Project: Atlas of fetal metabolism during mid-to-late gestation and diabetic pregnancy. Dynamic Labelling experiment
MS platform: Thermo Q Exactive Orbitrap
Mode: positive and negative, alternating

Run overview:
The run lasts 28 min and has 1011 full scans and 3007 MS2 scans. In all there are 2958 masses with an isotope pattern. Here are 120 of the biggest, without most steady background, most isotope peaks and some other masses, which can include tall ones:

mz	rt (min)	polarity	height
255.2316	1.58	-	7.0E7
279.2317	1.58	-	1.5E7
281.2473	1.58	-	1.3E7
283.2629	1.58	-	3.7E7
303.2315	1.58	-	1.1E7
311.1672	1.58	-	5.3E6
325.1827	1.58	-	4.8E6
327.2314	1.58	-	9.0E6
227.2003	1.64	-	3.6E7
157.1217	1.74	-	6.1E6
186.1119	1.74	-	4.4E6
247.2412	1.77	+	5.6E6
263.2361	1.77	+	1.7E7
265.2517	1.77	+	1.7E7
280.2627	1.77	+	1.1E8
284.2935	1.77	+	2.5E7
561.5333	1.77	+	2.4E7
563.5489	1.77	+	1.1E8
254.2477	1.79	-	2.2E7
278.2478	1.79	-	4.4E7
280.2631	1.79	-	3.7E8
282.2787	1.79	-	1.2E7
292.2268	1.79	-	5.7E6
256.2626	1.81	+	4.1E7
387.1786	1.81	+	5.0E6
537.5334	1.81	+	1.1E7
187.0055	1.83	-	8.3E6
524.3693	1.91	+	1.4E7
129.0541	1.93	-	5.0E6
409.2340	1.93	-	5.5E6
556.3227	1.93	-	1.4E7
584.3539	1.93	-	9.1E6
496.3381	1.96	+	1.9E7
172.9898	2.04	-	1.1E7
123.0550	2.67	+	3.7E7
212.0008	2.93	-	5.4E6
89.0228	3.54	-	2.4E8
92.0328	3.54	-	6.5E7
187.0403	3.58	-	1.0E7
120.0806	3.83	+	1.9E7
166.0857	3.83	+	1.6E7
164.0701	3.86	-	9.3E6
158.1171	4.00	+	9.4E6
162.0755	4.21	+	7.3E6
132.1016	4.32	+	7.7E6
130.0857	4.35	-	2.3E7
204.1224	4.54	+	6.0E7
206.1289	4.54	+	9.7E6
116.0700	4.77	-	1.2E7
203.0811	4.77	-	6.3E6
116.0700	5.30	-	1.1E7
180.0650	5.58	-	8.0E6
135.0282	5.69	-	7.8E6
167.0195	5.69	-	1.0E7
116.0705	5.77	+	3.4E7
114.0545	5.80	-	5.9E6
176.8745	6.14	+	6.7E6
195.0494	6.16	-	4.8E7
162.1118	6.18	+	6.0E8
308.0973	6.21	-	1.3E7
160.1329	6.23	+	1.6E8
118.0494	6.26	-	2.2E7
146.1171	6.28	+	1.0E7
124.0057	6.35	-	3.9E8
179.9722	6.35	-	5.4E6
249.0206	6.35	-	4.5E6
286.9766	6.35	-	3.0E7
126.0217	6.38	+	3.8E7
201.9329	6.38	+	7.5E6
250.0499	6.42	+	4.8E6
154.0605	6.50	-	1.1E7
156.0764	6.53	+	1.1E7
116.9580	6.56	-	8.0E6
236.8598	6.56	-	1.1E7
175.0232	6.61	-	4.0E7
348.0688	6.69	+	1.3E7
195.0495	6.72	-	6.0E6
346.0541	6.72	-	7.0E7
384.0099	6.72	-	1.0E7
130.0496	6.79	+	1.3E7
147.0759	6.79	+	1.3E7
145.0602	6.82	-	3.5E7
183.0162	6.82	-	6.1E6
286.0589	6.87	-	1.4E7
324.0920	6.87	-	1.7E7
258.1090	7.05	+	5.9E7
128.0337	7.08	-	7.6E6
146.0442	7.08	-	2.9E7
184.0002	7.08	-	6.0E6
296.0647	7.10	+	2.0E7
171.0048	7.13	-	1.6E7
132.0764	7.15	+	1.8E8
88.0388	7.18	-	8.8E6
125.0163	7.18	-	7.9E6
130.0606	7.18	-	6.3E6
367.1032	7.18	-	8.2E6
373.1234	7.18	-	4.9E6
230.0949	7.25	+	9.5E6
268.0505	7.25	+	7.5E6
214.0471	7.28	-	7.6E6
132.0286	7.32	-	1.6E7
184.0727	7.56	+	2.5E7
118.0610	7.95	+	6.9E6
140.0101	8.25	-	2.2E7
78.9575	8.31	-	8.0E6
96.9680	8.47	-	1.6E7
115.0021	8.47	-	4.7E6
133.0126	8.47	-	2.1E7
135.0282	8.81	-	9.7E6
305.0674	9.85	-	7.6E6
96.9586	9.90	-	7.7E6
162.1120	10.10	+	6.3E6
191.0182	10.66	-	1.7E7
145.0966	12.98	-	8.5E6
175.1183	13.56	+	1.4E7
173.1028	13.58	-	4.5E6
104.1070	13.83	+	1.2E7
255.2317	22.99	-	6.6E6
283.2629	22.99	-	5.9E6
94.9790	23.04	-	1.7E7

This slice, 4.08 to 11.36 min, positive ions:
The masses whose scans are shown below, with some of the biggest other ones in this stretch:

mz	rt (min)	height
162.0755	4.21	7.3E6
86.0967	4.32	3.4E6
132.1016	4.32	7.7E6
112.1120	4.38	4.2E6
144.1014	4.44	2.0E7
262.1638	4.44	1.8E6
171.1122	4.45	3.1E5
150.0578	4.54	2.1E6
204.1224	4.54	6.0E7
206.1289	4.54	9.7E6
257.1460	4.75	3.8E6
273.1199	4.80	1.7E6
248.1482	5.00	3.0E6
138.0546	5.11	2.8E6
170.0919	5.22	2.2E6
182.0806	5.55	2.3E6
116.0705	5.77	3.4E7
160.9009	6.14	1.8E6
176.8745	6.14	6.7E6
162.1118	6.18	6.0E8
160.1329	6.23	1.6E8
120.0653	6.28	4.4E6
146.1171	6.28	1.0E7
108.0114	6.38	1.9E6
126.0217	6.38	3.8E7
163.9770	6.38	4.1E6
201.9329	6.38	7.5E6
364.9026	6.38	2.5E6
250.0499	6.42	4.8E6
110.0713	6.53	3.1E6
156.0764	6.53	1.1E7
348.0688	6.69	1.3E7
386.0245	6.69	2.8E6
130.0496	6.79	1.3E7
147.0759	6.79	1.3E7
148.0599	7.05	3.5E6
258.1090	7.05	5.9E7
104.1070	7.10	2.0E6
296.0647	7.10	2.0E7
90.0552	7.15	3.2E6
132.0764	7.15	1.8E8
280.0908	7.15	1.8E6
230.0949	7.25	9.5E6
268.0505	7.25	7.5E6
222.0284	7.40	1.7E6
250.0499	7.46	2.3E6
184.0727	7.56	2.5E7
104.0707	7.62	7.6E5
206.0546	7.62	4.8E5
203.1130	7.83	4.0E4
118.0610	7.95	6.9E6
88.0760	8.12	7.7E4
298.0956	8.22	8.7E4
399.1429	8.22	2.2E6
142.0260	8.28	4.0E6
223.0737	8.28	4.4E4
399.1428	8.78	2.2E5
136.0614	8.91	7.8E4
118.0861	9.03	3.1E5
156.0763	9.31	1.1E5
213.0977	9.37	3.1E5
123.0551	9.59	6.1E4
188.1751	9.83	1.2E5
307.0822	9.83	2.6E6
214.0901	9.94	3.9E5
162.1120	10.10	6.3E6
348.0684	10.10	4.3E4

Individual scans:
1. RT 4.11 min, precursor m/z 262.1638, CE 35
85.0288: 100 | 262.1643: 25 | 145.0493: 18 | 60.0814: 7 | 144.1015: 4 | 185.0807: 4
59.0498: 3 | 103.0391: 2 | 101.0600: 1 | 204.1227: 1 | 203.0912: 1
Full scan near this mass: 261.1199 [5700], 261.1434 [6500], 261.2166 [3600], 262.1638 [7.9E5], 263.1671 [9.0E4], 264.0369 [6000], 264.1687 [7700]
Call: Level 3: CAR 5:0;O | C12H23NO5 | [M+H]+.
Peak formulas, by exact mass:
- m/z 60.0814 C3H10N+
- m/z 85.0288 C4H5O2+
- m/z 144.1015 C7H14NO2+
- m/z 145.0493 C6H9O4+
- m/z 262.1643 C12H24NO5+ (precursor)

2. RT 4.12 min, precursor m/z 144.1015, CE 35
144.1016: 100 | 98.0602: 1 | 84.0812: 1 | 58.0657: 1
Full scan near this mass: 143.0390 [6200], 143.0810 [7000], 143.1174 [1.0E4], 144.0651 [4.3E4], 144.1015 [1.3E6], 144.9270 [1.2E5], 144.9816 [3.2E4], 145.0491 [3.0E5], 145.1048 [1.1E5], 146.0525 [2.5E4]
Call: The ion is C7H14NO2+. Estimated probability 1.00.
Peak formulas, by exact mass:
- m/z 58.0657 C3H8N+ loss of C4H6O2
- m/z 84.0812 C5H10N+ loss of C2H4O2
- m/z 98.0602 C5H8NO+ loss of C2H6O
- m/z 144.1016 C7H14NO2+ (precursor)

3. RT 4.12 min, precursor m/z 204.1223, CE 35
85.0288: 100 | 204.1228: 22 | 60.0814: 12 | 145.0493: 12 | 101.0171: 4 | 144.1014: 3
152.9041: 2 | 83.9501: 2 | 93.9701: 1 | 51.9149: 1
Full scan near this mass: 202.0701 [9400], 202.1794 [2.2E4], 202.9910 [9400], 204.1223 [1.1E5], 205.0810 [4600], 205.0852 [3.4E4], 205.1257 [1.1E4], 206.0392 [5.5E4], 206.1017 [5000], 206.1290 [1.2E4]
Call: The ion is C9H18NO4+. Estimated probability 1.00. Class: Carboxylic acids and derivatives.
Peak formulas, by exact mass:
- m/z 60.0814 C3H10N+
- m/z 85.0288 C4H5O2+
- m/z 145.0493 C6H9O4+ loss of C3H9N
- m/z 204.1228 C9H18NO4+ (precursor)

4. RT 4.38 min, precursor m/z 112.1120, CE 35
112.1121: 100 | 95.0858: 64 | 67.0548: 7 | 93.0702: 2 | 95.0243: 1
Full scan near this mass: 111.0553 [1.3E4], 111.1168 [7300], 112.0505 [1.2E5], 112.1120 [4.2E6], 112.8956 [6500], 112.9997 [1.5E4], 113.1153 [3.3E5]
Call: The ion is C7H14N+. Estimated probability 1.00.
Peak formulas, by exact mass:
- m/z 67.0548 C5H7+ loss of C2H7N
- m/z 95.0858 C7H11+ loss of NH3
- m/z 112.1121 C7H14N+ (precursor)

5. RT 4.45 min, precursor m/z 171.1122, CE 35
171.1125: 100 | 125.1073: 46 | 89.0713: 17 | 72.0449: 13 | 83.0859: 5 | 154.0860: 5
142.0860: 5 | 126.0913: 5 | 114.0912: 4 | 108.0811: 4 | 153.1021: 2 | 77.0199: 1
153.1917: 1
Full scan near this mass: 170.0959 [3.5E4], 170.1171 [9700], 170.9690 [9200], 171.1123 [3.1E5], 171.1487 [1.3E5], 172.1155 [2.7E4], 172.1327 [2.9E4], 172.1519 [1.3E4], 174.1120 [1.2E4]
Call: The ion is C8H15N2O2+. Estimated probability 0.99.
Peak formulas, by exact mass:
- m/z 72.0449 C3H6NO+ loss of C5H9NO
- m/z 83.0859 C6H11+ loss of C2H4N2O2
- m/z 89.0713 C3H9N2O+ loss of C5H6O
- m/z 108.0811 C7H10N+ loss of CH5NO2
- m/z 114.0912 C6H12NO+ loss of C2H3NO
- m/z 125.1073 C7H13N2+ loss of CH2O2
- m/z 126.0913 C7H12NO+ loss of CH3NO
- m/z 142.0860 C7H12NO2+ loss of CH3N
- m/z 154.0860 C8H12NO2+ loss of NH3
- m/z 171.1125 C8H15N2O2+ (precursor)

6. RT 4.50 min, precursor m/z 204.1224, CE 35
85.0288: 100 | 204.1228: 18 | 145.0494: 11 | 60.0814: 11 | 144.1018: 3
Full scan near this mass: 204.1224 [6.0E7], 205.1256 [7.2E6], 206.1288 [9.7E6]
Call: The ion is C9H18NO4+. Estimated probability 1.00. Class: Carboxylic acids and derivatives.
Peak formulas, by exact mass:
- m/z 60.0814 C3H10N+
- m/z 85.0288 C4H5O2+
- m/z 145.0494 C6H9O4+ loss of C3H9N
- m/z 204.1228 C9H18NO4+ (precursor)

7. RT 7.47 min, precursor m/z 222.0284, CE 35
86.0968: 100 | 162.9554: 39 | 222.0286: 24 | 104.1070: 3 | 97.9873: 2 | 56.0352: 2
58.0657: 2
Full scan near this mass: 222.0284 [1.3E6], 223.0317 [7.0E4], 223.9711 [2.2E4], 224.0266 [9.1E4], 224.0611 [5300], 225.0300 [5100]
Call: C5H14KNO4P+; most likely C5H14NO4P as [M+K]+. No structure assigned. Estimated probability 0.81.
Possible structures for C5H14NO4P [M+K]+ (probability):
- Phosphocholine, C[N+](C)(C)CCOP(=O)([O-])O: 0.32
- other: 0.68
Peak formulas, by exact mass:
- m/z 86.0968 C5H12N+
- m/z 162.9554 C2H5KO4P+ loss of C3H9N
- m/z 222.0286 C5H14KNO4P+ (precursor)

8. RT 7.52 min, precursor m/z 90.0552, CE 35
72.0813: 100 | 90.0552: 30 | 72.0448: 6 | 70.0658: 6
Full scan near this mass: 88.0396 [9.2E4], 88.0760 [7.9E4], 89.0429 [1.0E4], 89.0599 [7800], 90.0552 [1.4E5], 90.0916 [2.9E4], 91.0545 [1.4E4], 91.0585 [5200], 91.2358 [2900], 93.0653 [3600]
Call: The ion is C3H8NO2+. Much of the strong signal is not assigned to this ion.

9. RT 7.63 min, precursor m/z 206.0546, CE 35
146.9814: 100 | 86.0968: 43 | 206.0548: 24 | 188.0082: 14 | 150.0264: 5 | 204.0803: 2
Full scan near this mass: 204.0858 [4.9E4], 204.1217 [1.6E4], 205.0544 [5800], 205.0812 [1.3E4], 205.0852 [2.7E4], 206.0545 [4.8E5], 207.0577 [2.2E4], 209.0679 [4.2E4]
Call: Likely Phosphocholine, C[N+](C)(C)CCOP(=O)([O-])O (C5H14NO4P, [M+Na]+). Estimated probability 0.74.
Possible structures for C5H14NO4P [M+Na]+ (probability):
- Phosphocholine, C[N+](C)(C)CCOP(=O)([O-])O: 0.74
- other: 0.26
Peak formulas, by exact mass:
- m/z 86.0968 C5H12N+
- m/z 146.9814 C2H5NaO4P+ loss of C3H9N
- m/z 206.0548 C5H14NNaO4P+ (precursor)

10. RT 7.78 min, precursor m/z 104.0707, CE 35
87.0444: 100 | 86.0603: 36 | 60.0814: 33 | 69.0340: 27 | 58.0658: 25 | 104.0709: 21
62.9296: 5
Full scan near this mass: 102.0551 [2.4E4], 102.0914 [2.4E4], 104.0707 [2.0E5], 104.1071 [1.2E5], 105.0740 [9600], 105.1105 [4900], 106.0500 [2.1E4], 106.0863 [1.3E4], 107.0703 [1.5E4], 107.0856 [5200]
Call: Likely gamma-Aminobutyric acid, NCCCC(=O)O (C4H9NO2, [M+H]+). Estimated probability 0.73.
Possible structures for C4H9NO2 [M+H]+ (probability):
- gamma-Aminobutyric acid, NCCCC(=O)O: 0.73
- other: 0.27
Peak formulas, by exact mass:
- m/z 58.0658 C3H8N+ loss of CH2O2
- m/z 60.0814 C3H10N+ loss of CO2
- m/z 69.0340 C4H5O+ loss of H2O + NH3
- m/z 86.0603 C4H8NO+ loss of H2O
- m/z 87.0444 C4H7O2+ loss of NH3
- m/z 104.0709 C4H10NO2+ (precursor)

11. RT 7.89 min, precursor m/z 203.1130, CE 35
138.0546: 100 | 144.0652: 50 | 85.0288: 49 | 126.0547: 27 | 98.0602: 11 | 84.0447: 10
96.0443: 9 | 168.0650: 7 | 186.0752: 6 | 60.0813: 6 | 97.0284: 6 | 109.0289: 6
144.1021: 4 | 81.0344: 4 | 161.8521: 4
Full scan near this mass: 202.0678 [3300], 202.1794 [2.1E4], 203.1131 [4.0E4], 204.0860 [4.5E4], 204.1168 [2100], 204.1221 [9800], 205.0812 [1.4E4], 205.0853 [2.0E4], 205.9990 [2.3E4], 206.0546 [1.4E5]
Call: Best ion formula, uncertain: C7H15N4O3+. Estimated probability 0.57.
Peak formulas, by exact mass:
- m/z 60.0813 C3H10N+
- m/z 81.0344 C5H5O+
- m/z 84.0447 C4H6NO+
- m/z 85.0288 C4H5O2+
- m/z 96.0443 C5H6NO+
- m/z 97.0284 C5H5O2+
- m/z 98.0602 C5H8NO+
- m/z 126.0547 C6H8NO2+ loss of CH7N3O
- m/z 144.0652 C6H10NO3+ loss of CH5N3

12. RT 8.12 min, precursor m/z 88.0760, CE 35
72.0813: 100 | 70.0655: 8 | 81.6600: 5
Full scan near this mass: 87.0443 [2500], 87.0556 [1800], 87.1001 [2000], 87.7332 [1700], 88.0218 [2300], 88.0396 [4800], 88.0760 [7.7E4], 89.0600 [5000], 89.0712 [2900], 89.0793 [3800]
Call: The ion is C4H10NO+.

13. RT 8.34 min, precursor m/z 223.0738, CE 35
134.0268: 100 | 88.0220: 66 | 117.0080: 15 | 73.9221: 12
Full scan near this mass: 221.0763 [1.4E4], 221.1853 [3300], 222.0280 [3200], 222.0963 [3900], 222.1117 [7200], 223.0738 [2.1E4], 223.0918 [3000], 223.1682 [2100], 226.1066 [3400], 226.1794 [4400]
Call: Tentatively Cystathionine, NC(CCSCC(N)C(=O)O)C(=O)O (C7H14N2O4S, [M+H]+). Estimated probability 0.66. Class: Carboxylic acids and derivatives.
Possible structures for C7H14N2O4S [M+H]+ (probability):
- Cystathionine, NC(CCSCC(N)C(=O)O)C(=O)O: 0.66
- CC(SCC(N)C(=O)O)C(N)C(=O)O: 0.04
- other: 0.30
Peak formulas, by exact mass:
- m/z 88.0220 C3H6NS+
- m/z 134.0268 C4H8NO2S+ loss of C3H7NO2

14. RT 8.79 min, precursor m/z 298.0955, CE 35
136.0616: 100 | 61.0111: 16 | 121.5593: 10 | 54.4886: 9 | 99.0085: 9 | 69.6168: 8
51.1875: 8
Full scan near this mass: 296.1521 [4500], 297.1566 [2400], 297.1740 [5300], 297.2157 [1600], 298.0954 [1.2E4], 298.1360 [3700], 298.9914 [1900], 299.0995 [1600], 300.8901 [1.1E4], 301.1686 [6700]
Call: The ion is C11H16N5O3S+. Estimated probability 0.92.
Possible structures for C11H15N5O3S [M+H]+ (probability):
- 5'-methylthioadenosine, CSCC1OC(n2cnc3c(N)ncnc32)C(O)C1O: 0.32
- other: 0.68
Peak formulas, by exact mass:
- m/z 61.0111 C2H5S+
- m/z 99.0085 C4H3O3+
- m/z 136.0616 C5H6N5+

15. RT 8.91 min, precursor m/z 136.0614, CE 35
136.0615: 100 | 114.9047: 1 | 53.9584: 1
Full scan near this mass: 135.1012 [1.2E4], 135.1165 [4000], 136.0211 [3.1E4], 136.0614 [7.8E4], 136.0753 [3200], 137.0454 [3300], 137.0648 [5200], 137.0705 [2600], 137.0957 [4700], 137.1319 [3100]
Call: The ion is C5H6N5+. This scan alone may not settle the call.

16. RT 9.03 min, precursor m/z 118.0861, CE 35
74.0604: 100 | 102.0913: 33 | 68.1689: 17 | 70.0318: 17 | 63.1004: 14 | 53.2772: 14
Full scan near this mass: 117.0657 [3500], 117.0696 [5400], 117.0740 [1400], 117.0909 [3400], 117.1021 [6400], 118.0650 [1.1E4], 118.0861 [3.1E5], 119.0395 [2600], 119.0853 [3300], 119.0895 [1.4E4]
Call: The ion is C5H12NO2+. Estimated probability 1.00.
Peak formulas, by exact mass:
- m/z 74.0604 C3H8NO+ loss of C2H4O

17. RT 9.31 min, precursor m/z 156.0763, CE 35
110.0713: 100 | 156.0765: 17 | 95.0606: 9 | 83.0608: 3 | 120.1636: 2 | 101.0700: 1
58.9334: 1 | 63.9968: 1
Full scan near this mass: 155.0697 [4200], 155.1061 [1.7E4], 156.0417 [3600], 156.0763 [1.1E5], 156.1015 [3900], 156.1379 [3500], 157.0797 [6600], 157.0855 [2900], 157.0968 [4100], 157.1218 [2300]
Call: Likely histidine, NC(Cc1c[nH]cn1)C(=O)O (C6H9N3O2, [M+H]+). Estimated probability 0.90. Class: Carboxylic acids and derivatives.
Possible structures for C6H9N3O2 [M+H]+ (probability):
- histidine, NC(Cc1c[nH]cn1)C(=O)O: 0.90
- other: 0.10
Peak formulas, by exact mass:
- m/z 95.0606 C5H7N2+ loss of CH3NO2
- m/z 110.0713 C5H8N3+ histidine immonium
- m/z 156.0765 C6H10N3O2+ (precursor)

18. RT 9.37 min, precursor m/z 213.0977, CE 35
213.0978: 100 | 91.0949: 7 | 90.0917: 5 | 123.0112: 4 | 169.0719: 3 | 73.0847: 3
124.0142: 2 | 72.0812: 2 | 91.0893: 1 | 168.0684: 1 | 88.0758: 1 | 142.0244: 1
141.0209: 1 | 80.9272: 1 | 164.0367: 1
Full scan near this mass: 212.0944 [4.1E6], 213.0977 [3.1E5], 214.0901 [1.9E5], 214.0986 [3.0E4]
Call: The ion is C7H18NO4S+. What was isolated is the M+1 isotope of that ion.

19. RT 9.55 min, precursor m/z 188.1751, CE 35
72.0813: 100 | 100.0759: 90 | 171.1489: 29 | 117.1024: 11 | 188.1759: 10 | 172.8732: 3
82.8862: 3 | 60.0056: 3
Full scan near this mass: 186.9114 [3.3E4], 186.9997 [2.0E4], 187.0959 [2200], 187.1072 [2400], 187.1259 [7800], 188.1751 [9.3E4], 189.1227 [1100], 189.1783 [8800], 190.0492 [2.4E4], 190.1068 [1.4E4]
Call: Tentatively N1-Acetylspermidine, CC(=O)NCCCNCCCCN (C9H21N3O, [M+H]+). Estimated probability 0.52. Class: Carboximidic acids and derivatives.
Possible structures for C9H21N3O [M+H]+ (probability):
- N1-Acetylspermidine, CC(=O)NCCCNCCCCN: 0.52
- N8-Acetylspermidine, CC(=O)NCCCCNCCCN: 0.06
- other: 0.42
Peak formulas, by exact mass:
- m/z 72.0813 C4H10N+
- m/z 100.0759 C5H10NO+ loss of C4H12N2
- m/z 117.1024 C5H13N2O+ loss of C4H9N
- m/z 171.1489 C9H19N2O+ loss of NH3
- m/z 188.1759 C9H22N3O+ (precursor)

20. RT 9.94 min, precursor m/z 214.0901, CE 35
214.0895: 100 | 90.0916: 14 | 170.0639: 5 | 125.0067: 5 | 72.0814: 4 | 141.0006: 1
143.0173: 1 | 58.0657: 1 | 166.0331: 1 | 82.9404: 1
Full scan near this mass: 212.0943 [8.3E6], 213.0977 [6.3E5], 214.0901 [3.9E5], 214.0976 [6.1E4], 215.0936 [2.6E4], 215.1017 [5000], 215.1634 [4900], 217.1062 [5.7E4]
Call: Best ion formula, uncertain: C7H18NO4S+. What was isolated is the M+2 isotope of that ion. Estimated probability 0.80.

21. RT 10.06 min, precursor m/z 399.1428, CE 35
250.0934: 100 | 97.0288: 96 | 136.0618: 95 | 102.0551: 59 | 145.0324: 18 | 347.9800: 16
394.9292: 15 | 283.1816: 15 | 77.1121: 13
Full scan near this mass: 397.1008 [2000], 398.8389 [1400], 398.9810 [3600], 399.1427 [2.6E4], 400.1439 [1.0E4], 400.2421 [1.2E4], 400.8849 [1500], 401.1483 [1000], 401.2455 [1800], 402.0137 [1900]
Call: By mass alone: 102.0551 C4H8NO2+, 97.0288 C5H5O2+. Formula: undetermined. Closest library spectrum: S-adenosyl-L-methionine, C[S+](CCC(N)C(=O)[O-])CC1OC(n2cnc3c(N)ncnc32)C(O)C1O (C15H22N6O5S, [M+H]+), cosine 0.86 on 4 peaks; too weak to name it.

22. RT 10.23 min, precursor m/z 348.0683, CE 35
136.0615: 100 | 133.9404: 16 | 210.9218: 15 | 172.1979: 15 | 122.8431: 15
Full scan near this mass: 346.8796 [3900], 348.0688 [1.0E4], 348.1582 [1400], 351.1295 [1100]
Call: C10H15N5O7P+; most likely C10H14N5O7P as [M+H]+. No structure assigned. Estimated probability 0.72.
Possible structures for C10H14N5O7P [M+H]+ (probability):
- 2'-Adenylic acid, Nc1ncnc2c1ncn2C1OC(CO)C(O)C1OP(=O)(O)O: 0.26
- other: 0.74
Peak formulas, by exact mass:
- m/z 136.0615 C5H6N5+

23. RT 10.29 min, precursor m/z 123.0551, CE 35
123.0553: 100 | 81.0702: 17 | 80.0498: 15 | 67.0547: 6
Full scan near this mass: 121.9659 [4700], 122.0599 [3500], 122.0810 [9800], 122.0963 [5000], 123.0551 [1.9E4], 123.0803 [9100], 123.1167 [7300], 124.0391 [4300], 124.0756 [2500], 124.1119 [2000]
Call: The ion is C6H7N2O+. Estimated probability 0.98. Class: Pyridines and derivatives. This scan alone may not settle the call.
Peak formulas, by exact mass:
- m/z 67.0547 C5H7+ loss of CN2O
- m/z 80.0498 C5H6N+ loss of HNCO
- m/z 123.0553 C6H7N2O+ (precursor)

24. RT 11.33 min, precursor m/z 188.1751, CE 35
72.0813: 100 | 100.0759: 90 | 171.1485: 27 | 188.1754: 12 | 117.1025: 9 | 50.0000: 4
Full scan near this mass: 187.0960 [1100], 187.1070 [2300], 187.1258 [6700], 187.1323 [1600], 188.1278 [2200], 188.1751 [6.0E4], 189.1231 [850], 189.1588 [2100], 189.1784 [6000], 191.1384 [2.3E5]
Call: [M+H]+ of C9H21N3O; probably N1-Acetylspermidine, CC(=O)NCCCNCCCCN or a near isomer. Estimated probability 0.71. Class: Carboximidic acids and derivatives.
Possible structures for C9H21N3O [M+H]+ (probability):
- N1-Acetylspermidine, CC(=O)NCCCNCCCCN: 0.35
- other: 0.65
Peak formulas, by exact mass:
- m/z 72.0813 C4H10N+
- m/z 100.0759 C5H10NO+ loss of C4H12N2
- m/z 117.1025 C5H13N2O+ loss of C4H9N
- m/z 171.1485 C9H19N2O+ loss of NH3
- m/z 188.1754 C9H22N3O+ (precursor)

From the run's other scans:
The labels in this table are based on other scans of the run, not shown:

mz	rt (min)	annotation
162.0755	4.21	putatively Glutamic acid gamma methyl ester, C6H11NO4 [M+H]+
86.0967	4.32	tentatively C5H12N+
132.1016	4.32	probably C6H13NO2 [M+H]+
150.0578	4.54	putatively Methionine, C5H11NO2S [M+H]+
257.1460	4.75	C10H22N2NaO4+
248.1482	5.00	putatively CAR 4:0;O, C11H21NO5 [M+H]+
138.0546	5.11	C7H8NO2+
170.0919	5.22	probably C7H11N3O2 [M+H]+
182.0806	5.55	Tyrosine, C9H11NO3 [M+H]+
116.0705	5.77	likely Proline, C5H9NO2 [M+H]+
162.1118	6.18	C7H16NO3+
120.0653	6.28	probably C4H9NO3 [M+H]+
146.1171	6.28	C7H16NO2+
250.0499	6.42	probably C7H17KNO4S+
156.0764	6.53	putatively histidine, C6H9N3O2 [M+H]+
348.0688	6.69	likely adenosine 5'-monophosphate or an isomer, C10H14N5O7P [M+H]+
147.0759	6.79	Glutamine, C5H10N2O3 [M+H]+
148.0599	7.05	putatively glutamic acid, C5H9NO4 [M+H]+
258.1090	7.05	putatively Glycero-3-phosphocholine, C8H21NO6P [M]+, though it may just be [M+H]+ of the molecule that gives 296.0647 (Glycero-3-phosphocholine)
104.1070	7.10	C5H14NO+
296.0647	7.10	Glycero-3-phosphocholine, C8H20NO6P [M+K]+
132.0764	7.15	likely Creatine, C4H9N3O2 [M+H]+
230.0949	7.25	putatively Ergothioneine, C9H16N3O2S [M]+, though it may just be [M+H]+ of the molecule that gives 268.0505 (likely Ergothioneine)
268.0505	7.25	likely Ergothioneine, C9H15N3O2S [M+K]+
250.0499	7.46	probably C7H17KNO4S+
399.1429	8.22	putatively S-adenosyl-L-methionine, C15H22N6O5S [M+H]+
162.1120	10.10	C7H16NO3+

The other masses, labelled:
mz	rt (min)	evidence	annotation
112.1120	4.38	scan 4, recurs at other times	C7H14N+ (perhaps background, or a peak's tail)
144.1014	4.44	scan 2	C7H14NO2+
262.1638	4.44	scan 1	CAR 5:0;O, C12H23NO5 [M+H]+
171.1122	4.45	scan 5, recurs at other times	C8H15N2O2+ (perhaps background, or a peak's tail)
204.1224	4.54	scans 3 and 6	C9H18NO4+
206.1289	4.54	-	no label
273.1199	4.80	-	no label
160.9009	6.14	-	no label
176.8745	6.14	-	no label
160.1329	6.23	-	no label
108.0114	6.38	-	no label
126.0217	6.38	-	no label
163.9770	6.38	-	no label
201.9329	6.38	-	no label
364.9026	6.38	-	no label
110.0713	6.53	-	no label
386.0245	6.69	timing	probably [M+K]+ of the molecule that gives 348.0688 (likely adenosine 5'-monophosphate or an isomer)
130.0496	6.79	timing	probably [M+H-NH3]+ of the molecule that gives 147.0759 (Glutamine)
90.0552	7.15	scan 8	probably C3H8NO2+ (the spectrum may be mixed)
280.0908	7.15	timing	probably [M+Na]+ of the molecule that gives 296.0647 (Glycero-3-phosphocholine)
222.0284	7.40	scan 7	probably C5H14NO4P [M+K]+
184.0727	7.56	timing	probably [M+H]+ of the molecule that gives 206.0546 (likely Phosphocholine)
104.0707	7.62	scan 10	likely gamma-Aminobutyric acid, C4H9NO2 [M+H]+
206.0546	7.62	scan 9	likely Phosphocholine, C5H14NO4P [M+Na]+
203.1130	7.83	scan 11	tentatively C7H15N4O3+
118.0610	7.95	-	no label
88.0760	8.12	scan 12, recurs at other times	probably C4H10NO+ (perhaps background, or a peak's tail)
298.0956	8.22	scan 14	C11H16N5O3S+
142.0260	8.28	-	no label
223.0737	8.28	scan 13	tentatively Cystathionine, C7H14N2O4S [M+H]+
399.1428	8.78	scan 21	no label
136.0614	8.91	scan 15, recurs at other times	probably C5H6N5+ (perhaps background, or a peak's tail)
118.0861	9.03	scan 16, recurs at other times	C5H12NO2+ (perhaps background, or a peak's tail)
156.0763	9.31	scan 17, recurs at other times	likely histidine, C6H9N3O2 [M+H]+ (perhaps background, or a peak's tail)
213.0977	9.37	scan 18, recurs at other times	perhaps an isotope peak of C7H18NO4S+ (perhaps background, or a peak's tail)
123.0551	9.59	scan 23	probably C6H7N2O+
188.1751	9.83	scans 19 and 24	likely N1-Acetylspermidine or an isomer, C9H21N3O [M+H]+
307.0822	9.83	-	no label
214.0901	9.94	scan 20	perhaps an isotope peak of C7H18NO4S+
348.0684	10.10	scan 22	probably C10H14N5O7P [M+H]+

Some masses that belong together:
- At 6.69 min, 2 masses probably come from one molecule, likely adenosine 5'-monophosphate or an isomer (C10H14N5O7P): 348.0688 [M+H]+ and 386.0245 [M+K]+.
- At 6.79 min, 2 masses probably come from one molecule, Glutamine (C5H10N2O3): 147.0759 [M+H]+ and 130.0496 [M+H-NH3]+.
- At 7.10 min, 2 masses probably come from one molecule, Glycero-3-phosphocholine (C8H20NO6P): 296.0647 [M+K]+ and 280.0908 [M+Na]+.
- At 7.62 min, 2 masses probably come from one molecule, likely Phosphocholine (C5H14NO4P): 206.0546 [M+Na]+ and 184.0727 [M+H]+.